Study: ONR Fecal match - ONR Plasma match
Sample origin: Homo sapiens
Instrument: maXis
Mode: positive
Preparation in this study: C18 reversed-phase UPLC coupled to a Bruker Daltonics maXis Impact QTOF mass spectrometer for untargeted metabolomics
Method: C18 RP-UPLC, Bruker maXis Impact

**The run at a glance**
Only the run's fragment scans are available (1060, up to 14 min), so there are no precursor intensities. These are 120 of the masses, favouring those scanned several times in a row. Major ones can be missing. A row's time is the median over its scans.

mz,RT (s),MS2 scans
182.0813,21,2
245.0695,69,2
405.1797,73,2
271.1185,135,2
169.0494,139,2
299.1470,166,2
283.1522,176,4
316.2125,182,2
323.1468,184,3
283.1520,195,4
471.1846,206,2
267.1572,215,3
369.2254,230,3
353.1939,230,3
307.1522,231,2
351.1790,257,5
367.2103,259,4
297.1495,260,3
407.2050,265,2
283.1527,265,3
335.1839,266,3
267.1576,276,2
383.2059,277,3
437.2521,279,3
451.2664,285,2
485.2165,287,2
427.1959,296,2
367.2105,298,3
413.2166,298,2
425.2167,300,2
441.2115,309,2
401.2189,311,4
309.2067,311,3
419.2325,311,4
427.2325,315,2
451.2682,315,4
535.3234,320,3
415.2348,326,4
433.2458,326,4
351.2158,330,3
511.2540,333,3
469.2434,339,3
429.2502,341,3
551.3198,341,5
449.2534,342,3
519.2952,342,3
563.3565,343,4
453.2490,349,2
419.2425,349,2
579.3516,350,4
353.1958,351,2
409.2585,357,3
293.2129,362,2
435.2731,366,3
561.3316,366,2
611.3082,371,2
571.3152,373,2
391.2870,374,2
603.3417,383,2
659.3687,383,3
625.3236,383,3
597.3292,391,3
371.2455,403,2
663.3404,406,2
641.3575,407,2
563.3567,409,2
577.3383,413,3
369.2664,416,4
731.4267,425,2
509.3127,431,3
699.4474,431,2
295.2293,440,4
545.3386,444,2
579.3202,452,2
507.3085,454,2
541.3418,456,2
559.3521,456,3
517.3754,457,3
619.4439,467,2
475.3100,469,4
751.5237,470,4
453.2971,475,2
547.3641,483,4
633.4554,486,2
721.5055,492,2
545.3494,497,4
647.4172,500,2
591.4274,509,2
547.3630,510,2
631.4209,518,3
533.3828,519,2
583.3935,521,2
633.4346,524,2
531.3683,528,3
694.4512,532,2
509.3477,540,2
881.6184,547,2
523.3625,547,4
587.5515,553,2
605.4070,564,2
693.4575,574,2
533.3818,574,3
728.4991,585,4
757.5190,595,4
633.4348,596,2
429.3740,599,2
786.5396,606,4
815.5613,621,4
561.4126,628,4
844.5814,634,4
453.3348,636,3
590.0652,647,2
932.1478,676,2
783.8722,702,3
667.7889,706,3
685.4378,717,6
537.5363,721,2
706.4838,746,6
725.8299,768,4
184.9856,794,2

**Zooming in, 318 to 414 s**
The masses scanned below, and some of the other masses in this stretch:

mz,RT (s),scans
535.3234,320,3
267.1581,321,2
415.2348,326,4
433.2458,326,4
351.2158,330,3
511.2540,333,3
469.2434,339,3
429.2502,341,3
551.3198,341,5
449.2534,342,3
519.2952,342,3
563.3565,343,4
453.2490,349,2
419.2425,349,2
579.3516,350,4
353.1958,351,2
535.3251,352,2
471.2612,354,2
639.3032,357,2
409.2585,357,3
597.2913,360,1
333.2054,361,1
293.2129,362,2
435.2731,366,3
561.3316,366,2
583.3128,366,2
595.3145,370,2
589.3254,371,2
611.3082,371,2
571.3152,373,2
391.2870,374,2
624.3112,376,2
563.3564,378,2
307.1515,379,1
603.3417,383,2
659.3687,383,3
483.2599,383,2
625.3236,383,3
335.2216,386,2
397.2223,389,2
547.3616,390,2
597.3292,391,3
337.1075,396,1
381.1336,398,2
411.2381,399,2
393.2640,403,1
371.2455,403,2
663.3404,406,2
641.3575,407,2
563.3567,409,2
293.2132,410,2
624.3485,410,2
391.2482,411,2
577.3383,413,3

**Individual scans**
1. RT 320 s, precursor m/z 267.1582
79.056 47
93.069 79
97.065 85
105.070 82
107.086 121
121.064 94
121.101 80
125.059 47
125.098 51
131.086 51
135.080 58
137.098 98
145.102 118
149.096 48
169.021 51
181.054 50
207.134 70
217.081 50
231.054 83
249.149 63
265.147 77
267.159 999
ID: The ion is C15H23O4+.
Peak formulas, by exact mass: m/z 267.159 C15H23O4+ (precursor) | m/z 249.149 C15H21O3+ (loss of H2O) | m/z 149.096 C10H13O+ | m/z 145.102 C11H13+ | m/z 137.098 C9H13O+ | m/z 135.080 C9H11O+ | m/z 131.086 C10H11+ | m/z 125.098 C8H13O+ | m/z 125.059 C7H9O2+ | m/z 121.101 C9H13+ | m/z 121.064 C8H9O+ | m/z 107.086 C8H11+ | m/z 105.070 C8H9+ | m/z 97.065 C6H9O+ | m/z 93.069 C7H9+ | m/z 79.056 C6H7+
Candidates for C15H24O5 [M+H-H2O]+, with the chance of each: Dihydroartemisinin, CC1CCC2C(C)C(O)OC3OC4(C)CCC1C32OO4: 0.14 | none of these: 0.86

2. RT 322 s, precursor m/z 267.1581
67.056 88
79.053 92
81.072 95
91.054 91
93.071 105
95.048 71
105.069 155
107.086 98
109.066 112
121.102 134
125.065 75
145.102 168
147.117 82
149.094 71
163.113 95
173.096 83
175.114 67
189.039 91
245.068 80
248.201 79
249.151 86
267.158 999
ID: The ion is C15H23O4+. This scan alone may not settle the call.
Peak formulas, by exact mass: m/z 267.158 C15H23O4+ (precursor) | m/z 249.151 C15H21O3+ (loss of H2O) | m/z 175.114 C12H15O+ (loss of C3H8O3) | m/z 173.096 C12H13O+ | m/z 163.113 C11H15O+ | m/z 147.117 C11H15+ | m/z 145.102 C11H13+ | m/z 121.102 C9H13+ | m/z 109.066 C7H9O+ | m/z 107.086 C8H11+ | m/z 105.069 C8H9+ | m/z 95.048 C6H7O+ | m/z 93.071 C7H9+ | m/z 91.054 C7H7+ | m/z 81.072 C6H9+ | m/z 79.053 C6H7+ | m/z 67.056 C5H7+
Candidates for C15H24O5 [M+H-H2O]+, with the chance of each: Dihydroartemisinin, CC1CCC2C(C)C(O)OC3OC4(C)CCC1C32OO4: 0.12 | none of these: 0.88

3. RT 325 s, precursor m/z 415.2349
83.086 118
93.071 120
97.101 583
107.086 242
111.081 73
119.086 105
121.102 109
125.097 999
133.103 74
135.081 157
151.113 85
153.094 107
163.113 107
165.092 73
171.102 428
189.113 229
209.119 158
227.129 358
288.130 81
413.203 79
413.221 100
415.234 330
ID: Tentative composition C21H35O8+.
Peak formulas, by exact mass: m/z 415.234 C21H35O8+ (precursor) | m/z 227.129 C12H19O4+ | m/z 209.119 C12H17O3+ | m/z 189.113 C9H17O4+ | m/z 171.102 C9H15O3+ | m/z 165.092 C10H13O2+ | m/z 163.113 C11H15O+ | m/z 151.113 C10H15O+ | m/z 135.081 C9H11O+ | m/z 133.103 C10H13+ | m/z 125.097 C8H13O+ | m/z 121.102 C9H13+ | m/z 119.086 C9H11+ | m/z 111.081 C7H11O+ | m/z 107.086 C8H11+ | m/z 97.101 C7H13+ | m/z 93.071 C7H9+ | m/z 83.086 C6H11+

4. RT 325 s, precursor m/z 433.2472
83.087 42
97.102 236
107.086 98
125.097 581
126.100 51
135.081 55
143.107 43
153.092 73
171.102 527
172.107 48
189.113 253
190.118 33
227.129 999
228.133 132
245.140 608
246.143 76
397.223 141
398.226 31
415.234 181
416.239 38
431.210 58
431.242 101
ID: Tentative composition C21H37O9+.
Peak formulas, by exact mass: m/z 415.234 C21H35O8+ (loss of H2O) | m/z 397.223 C21H33O7+ (loss of 2 H2O) | m/z 245.140 C12H21O5+ | m/z 227.129 C12H19O4+ | m/z 189.113 C9H17O4+ | m/z 171.102 C9H15O3+ | m/z 153.092 C9H13O2+ | m/z 143.107 C8H15O2+ | m/z 135.081 C9H11O+ | m/z 125.097 C8H13O+ | m/z 107.086 C8H11+ | m/z 97.102 C7H13+ | m/z 83.087 C6H11+

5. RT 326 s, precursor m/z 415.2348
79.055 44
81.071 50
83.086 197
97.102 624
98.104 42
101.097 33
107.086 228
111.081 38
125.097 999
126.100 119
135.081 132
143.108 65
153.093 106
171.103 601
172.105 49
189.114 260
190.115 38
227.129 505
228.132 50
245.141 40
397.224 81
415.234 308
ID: Tentative composition C21H35O8+.
Peak formulas, by exact mass: m/z 415.234 C21H35O8+ (precursor) | m/z 397.224 C21H33O7+ (loss of H2O) | m/z 245.141 C12H21O5+ | m/z 227.129 C12H19O4+ | m/z 189.114 C9H17O4+ | m/z 171.103 C9H15O3+ | m/z 153.093 C9H13O2+ | m/z 143.108 C8H15O2+ | m/z 135.081 C9H11O+ | m/z 125.097 C8H13O+ | m/z 107.086 C8H11+ | m/z 97.102 C7H13+ | m/z 83.086 C6H11+ | m/z 81.071 C6H9+ | m/z 79.055 C6H7+

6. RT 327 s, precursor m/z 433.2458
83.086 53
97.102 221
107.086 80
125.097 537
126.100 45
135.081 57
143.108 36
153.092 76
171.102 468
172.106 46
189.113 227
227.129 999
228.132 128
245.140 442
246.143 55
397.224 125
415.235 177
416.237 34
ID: Tentative composition C21H37O9+.
Peak formulas, by exact mass: m/z 415.235 C21H35O8+ (loss of H2O) | m/z 397.224 C21H33O7+ (loss of 2 H2O) | m/z 245.140 C12H21O5+ | m/z 227.129 C12H19O4+ | m/z 189.113 C9H17O4+ | m/z 171.102 C9H15O3+ | m/z 153.092 C9H13O2+ | m/z 135.081 C9H11O+ | m/z 125.097 C8H13O+ | m/z 107.086 C8H11+ | m/z 97.102 C7H13+ | m/z 83.086 C6H11+

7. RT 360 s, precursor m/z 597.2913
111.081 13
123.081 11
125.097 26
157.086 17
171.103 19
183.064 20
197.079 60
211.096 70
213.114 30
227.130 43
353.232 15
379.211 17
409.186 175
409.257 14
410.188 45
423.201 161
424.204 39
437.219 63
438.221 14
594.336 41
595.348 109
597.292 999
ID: Tentative composition C28H46NaO12+.
Peak formulas, by exact mass: m/z 597.292 C28H46NaO12+ (precursor) | m/z 227.130 C12H19O4+ | m/z 213.114 C11H17O4+ | m/z 197.079 C8H14NaO4+ | m/z 171.103 C9H15O3+ | m/z 157.086 C8H13O3+ | m/z 125.097 C8H13O+ | m/z 123.081 C8H11O+ | m/z 111.081 C7H11O+

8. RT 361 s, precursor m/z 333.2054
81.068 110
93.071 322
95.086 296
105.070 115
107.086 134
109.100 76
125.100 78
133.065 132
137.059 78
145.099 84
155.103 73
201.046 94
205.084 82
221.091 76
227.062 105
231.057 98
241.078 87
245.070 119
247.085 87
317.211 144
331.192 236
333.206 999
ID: Tentative composition C20H29O4+.

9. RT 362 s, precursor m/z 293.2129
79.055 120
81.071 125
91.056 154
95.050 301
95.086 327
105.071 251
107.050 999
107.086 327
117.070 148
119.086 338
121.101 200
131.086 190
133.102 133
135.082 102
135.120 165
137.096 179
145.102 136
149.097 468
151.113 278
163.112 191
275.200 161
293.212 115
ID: The ion is C18H29O3+.
Peak formulas, by exact mass: m/z 293.212 C18H29O3+ (precursor) | m/z 275.200 C18H27O2+ (loss of H2O) | m/z 163.112 C11H15O+ | m/z 151.113 C10H15O+ | m/z 149.097 C10H13O+ | m/z 145.102 C11H13+ | m/z 137.096 C9H13O+ | m/z 135.082 C9H11O+ | m/z 133.102 C10H13+ | m/z 131.086 C10H11+ | m/z 121.101 C9H13+ | m/z 119.086 C9H11+ | m/z 117.070 C9H9+ | m/z 107.086 C8H11+ | m/z 107.050 C7H7O+ | m/z 105.071 C8H9+ | m/z 95.086 C7H11+ | m/z 95.050 C6H7O+ | m/z 91.056 C7H7+ | m/z 81.071 C6H9+ | m/z 79.055 C6H7+

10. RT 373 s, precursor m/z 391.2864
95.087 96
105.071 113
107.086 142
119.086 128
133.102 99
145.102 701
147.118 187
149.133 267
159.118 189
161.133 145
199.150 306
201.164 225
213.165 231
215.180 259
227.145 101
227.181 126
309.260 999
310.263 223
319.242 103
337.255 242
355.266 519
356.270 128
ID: Tentatively 12-Ketolithocholic acid, CC(CCC(=O)O)C1CCC2C3CCC4CC(O)CCC4(C)C3CC(=O)C12C (C24H38O4, [M+H]+).
Peak formulas, by exact mass: m/z 355.266 C24H35O2+ (loss of 2 H2O) | m/z 337.255 C24H33O+ (loss of 3 H2O) | m/z 319.242 C24H31+ | m/z 309.260 C23H33+ | m/z 227.181 C17H23+ | m/z 215.180 C16H23+ | m/z 213.165 C16H21+ | m/z 201.164 C15H21+ | m/z 199.150 C15H19+ | m/z 161.133 C12H17+ | m/z 159.118 C12H15+ | m/z 149.133 C11H17+ | m/z 147.118 C11H15+ | m/z 145.102 C11H13+ | m/z 133.102 C10H13+ | m/z 119.086 C9H11+ | m/z 107.086 C8H11+ | m/z 105.071 C8H9+ | m/z 95.087 C7H11+
Candidates for C24H38O4 [M+H]+, with the chance of each: 12-Ketolithocholic acid, CC(CCC(=O)O)C1CCC2C3CCC4CC(O)CCC4(C)C3CC(=O)C12C: 0.56 | CC(CC(O)C(=O)O)C1CCC2C3CCC4CCCCC4(C)C3CC(=O)C12C: 0.05 | 7beta-Hydroxy-12-oxo-5beta-cholan-24-oic Acid, CC(CCC(=O)O)C1CCC2C3C(O)CC4CCCCC4(C)C3CC(=O)C12C: 0.04 | none of these: 0.35

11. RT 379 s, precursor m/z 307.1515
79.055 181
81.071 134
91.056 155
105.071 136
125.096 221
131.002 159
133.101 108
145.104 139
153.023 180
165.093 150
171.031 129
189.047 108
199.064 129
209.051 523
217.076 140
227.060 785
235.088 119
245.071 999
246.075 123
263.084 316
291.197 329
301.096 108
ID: Probably not a sample metabolite as such: calcium adduct ion, CaC12H29NO3S+.

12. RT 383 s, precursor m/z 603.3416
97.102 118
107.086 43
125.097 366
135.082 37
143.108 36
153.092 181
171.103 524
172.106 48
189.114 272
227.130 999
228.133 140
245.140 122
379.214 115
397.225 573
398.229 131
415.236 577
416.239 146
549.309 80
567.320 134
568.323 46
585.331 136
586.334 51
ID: Tentative composition C30H51O12+.
Peak formulas, by exact mass: m/z 585.331 C30H49O11+ (loss of H2O) | m/z 567.320 C30H47O10+ (loss of 2 H2O) | m/z 549.309 C30H45O9+ (loss of 3 H2O) | m/z 415.236 C21H35O8+ | m/z 397.225 C21H33O7+ | m/z 379.214 C21H31O6+ | m/z 245.140 C12H21O5+ | m/z 227.130 C12H19O4+ | m/z 189.114 C9H17O4+ | m/z 171.103 C9H15O3+ | m/z 153.092 C9H13O2+ | m/z 125.097 C8H13O+ | m/z 107.086 C8H11+ | m/z 97.102 C7H13+

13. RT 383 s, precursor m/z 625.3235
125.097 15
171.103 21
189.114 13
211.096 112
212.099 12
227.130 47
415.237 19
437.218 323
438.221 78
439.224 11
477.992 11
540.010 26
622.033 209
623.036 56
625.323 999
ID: Tentative composition C30H50NaO12+.
Peak formulas, by exact mass: m/z 625.323 C30H50NaO12+ (precursor) | m/z 227.130 C12H19O4+ | m/z 189.114 C9H17O4+ | m/z 171.103 C9H15O3+ | m/z 125.097 C8H13O+

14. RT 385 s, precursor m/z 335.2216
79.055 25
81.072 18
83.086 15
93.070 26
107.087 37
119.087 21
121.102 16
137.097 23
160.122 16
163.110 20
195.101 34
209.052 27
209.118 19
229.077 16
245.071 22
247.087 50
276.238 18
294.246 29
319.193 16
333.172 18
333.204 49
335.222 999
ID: Tentative composition C20H31O4+.

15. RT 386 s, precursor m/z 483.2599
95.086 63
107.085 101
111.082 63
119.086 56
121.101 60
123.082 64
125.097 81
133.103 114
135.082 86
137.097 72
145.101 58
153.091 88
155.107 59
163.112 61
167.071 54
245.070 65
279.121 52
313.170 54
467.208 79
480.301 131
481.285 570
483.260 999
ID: Likely formula C23H40O9 ([M+Na]+, ion C23H40NaO9+). Likely class: Glycerolipids. This scan alone may not settle the call.
Peak formulas, by exact mass: m/z 483.260 C23H40NaO9+ (precursor) | m/z 279.121 C13H20NaO5+ | m/z 167.071 C9H11O3+ | m/z 163.112 C11H15O+ | m/z 155.107 C9H15O2+ | m/z 137.097 C9H13O+ | m/z 135.082 C9H11O+ | m/z 133.103 C10H13+ | m/z 125.097 C8H13O+ | m/z 123.082 C8H11O+ | m/z 119.086 C9H11+ | m/z 111.082 C7H11O+ | m/z 95.086 C7H11+

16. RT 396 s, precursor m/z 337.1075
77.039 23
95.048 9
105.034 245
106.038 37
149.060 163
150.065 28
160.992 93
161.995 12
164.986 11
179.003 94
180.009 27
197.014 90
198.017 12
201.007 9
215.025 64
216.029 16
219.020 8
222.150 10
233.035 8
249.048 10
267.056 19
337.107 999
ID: [M+Na]+ of C18H18O5, probably Diethylene glycol dibenzoate, O=C(OCCOCCOC(=O)c1ccccc1)c1ccccc1.

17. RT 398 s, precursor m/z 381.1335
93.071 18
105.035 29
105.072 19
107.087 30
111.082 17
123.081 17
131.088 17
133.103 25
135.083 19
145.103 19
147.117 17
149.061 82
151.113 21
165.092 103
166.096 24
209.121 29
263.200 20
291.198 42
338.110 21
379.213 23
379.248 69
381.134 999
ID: Tentative composition C17H21N2O8+. This spectrum alone may not be enough to confirm it.
Peak formulas, by exact mass: m/z 381.134 C17H21N2O8+ (precursor) | m/z 165.092 C10H13O2+ | m/z 151.113 C10H15O+ | m/z 149.061 C9H9O2+ | m/z 147.117 C11H15+ | m/z 145.103 C11H13+ | m/z 133.103 C10H13+ | m/z 131.088 C10H11+ | m/z 123.081 C8H11O+ | m/z 111.082 C7H11O+ | m/z 107.087 C8H11+ | m/z 105.072 C8H9+ | m/z 105.035 C7H5O+ | m/z 93.071 C7H9+

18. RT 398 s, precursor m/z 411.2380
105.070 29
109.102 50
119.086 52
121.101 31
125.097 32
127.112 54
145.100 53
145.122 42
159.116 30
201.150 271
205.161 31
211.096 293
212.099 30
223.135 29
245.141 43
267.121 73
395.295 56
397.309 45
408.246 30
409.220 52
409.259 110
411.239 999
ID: Tentative composition C20H36NaO7+.
Peak formulas, by exact mass: m/z 411.239 C20H36NaO7+ (precursor) | m/z 267.121 C12H20NaO5+ | m/z 245.141 C12H21O5+ | m/z 223.135 C13H19O3+ | m/z 205.161 C14H21O+ | m/z 201.150 C11H21O3+ | m/z 145.122 C8H17O2+ | m/z 127.112 C8H15O+ | m/z 125.097 C8H13O+ | m/z 121.101 C9H13+ | m/z 119.086 C9H11+ | m/z 109.102 C8H13+ | m/z 105.070 C8H9+

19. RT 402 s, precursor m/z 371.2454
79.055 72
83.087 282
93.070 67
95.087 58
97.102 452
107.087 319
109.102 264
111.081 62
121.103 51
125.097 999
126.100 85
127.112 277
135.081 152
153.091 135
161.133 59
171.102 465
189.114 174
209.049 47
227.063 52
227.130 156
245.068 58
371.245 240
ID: Tentative composition C20H35O6+. This scan alone may not settle the call.
Peak formulas, by exact mass: m/z 371.245 C20H35O6+ (precursor) | m/z 227.130 C12H19O4+ | m/z 189.114 C9H17O4+ | m/z 171.102 C9H15O3+ | m/z 161.133 C12H17+ | m/z 153.091 C9H13O2+ | m/z 135.081 C9H11O+ | m/z 127.112 C8H15O+ | m/z 125.097 C8H13O+ | m/z 121.103 C9H13+ | m/z 111.081 C7H11O+ | m/z 109.102 C8H13+ | m/z 107.087 C8H11+ | m/z 97.102 C7H13+ | m/z 95.087 C7H11+ | m/z 93.070 C7H9+ | m/z 83.087 C6H11+ | m/z 79.055 C6H7+

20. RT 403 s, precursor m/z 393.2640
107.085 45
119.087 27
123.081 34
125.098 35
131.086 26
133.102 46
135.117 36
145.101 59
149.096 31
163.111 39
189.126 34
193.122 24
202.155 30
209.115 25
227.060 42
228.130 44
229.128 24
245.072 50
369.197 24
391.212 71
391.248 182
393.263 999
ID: Tentative composition C23H37O5+.

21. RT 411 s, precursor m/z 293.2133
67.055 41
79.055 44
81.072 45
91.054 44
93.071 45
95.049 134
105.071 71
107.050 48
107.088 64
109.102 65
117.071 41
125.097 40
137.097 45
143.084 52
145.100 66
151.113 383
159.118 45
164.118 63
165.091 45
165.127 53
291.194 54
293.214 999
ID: Tentative composition C18H29O3+. This scan alone may not settle the call.
Peak formulas, by exact mass: m/z 293.214 C18H29O3+ (precursor) | m/z 165.127 C11H17O+ | m/z 165.091 C10H13O2+ | m/z 159.118 C12H15+ | m/z 151.113 C10H15O+ | m/z 145.100 C11H13+ | m/z 137.097 C9H13O+ | m/z 125.097 C8H13O+ | m/z 117.071 C9H9+ | m/z 109.102 C8H13+ | m/z 107.050 C7H7O+ | m/z 105.071 C8H9+ | m/z 95.049 C6H7O+ | m/z 93.071 C7H9+ | m/z 91.054 C7H7+ | m/z 81.072 C6H9+ | m/z 79.055 C6H7+ | m/z 67.055 C5H7+

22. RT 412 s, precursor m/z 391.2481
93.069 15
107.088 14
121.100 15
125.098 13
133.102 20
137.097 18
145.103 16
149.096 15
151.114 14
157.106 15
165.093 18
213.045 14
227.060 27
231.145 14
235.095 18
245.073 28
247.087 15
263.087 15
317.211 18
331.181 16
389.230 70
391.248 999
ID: Tentative composition C21H36NaO5+. This scan alone may not settle the call.

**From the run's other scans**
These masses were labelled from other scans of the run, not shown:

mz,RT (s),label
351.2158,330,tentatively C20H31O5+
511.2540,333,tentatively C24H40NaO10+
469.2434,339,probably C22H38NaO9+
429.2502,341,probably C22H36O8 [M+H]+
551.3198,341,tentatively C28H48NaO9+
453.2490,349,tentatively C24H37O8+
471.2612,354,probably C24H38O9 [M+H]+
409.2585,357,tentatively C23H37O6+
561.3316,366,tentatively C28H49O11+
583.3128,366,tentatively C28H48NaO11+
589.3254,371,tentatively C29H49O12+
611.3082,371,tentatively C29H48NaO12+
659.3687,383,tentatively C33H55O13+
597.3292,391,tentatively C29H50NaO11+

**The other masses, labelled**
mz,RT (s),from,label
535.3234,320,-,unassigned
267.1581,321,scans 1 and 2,C15H23O4+
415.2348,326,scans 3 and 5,tentatively C21H35O8+
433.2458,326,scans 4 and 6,tentatively C21H37O9+
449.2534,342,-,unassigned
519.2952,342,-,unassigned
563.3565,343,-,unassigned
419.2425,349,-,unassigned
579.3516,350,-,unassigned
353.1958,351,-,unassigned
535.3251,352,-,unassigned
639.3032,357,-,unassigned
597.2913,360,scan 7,tentatively C28H46NaO12+
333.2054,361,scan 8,tentatively C20H29O4+
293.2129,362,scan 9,C18H29O3+
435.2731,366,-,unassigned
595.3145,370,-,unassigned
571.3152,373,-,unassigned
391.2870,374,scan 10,"tentatively 12-Ketolithocholic acid, C24H38O4 [M+H]+"
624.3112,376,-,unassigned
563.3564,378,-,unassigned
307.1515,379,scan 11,probably a calcium adduct ion
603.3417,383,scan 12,tentatively C30H51O12+
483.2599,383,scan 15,probably C23H40O9 [M+Na]+
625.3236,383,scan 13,tentatively C30H50NaO12+
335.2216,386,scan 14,tentatively C20H31O4+
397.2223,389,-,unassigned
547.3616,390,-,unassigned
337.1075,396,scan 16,"likely Diethylene glycol dibenzoate, C18H18O5 [M+Na]+, usually a lab contaminant"
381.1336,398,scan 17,tentatively C17H21N2O8+
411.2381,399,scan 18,tentatively C20H36NaO7+
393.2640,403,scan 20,tentatively C23H37O5+
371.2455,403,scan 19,tentatively C20H35O6+
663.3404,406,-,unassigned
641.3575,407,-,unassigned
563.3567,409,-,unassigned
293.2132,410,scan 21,tentatively C18H29O3+
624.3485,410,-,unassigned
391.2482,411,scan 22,tentatively C21H36NaO5+
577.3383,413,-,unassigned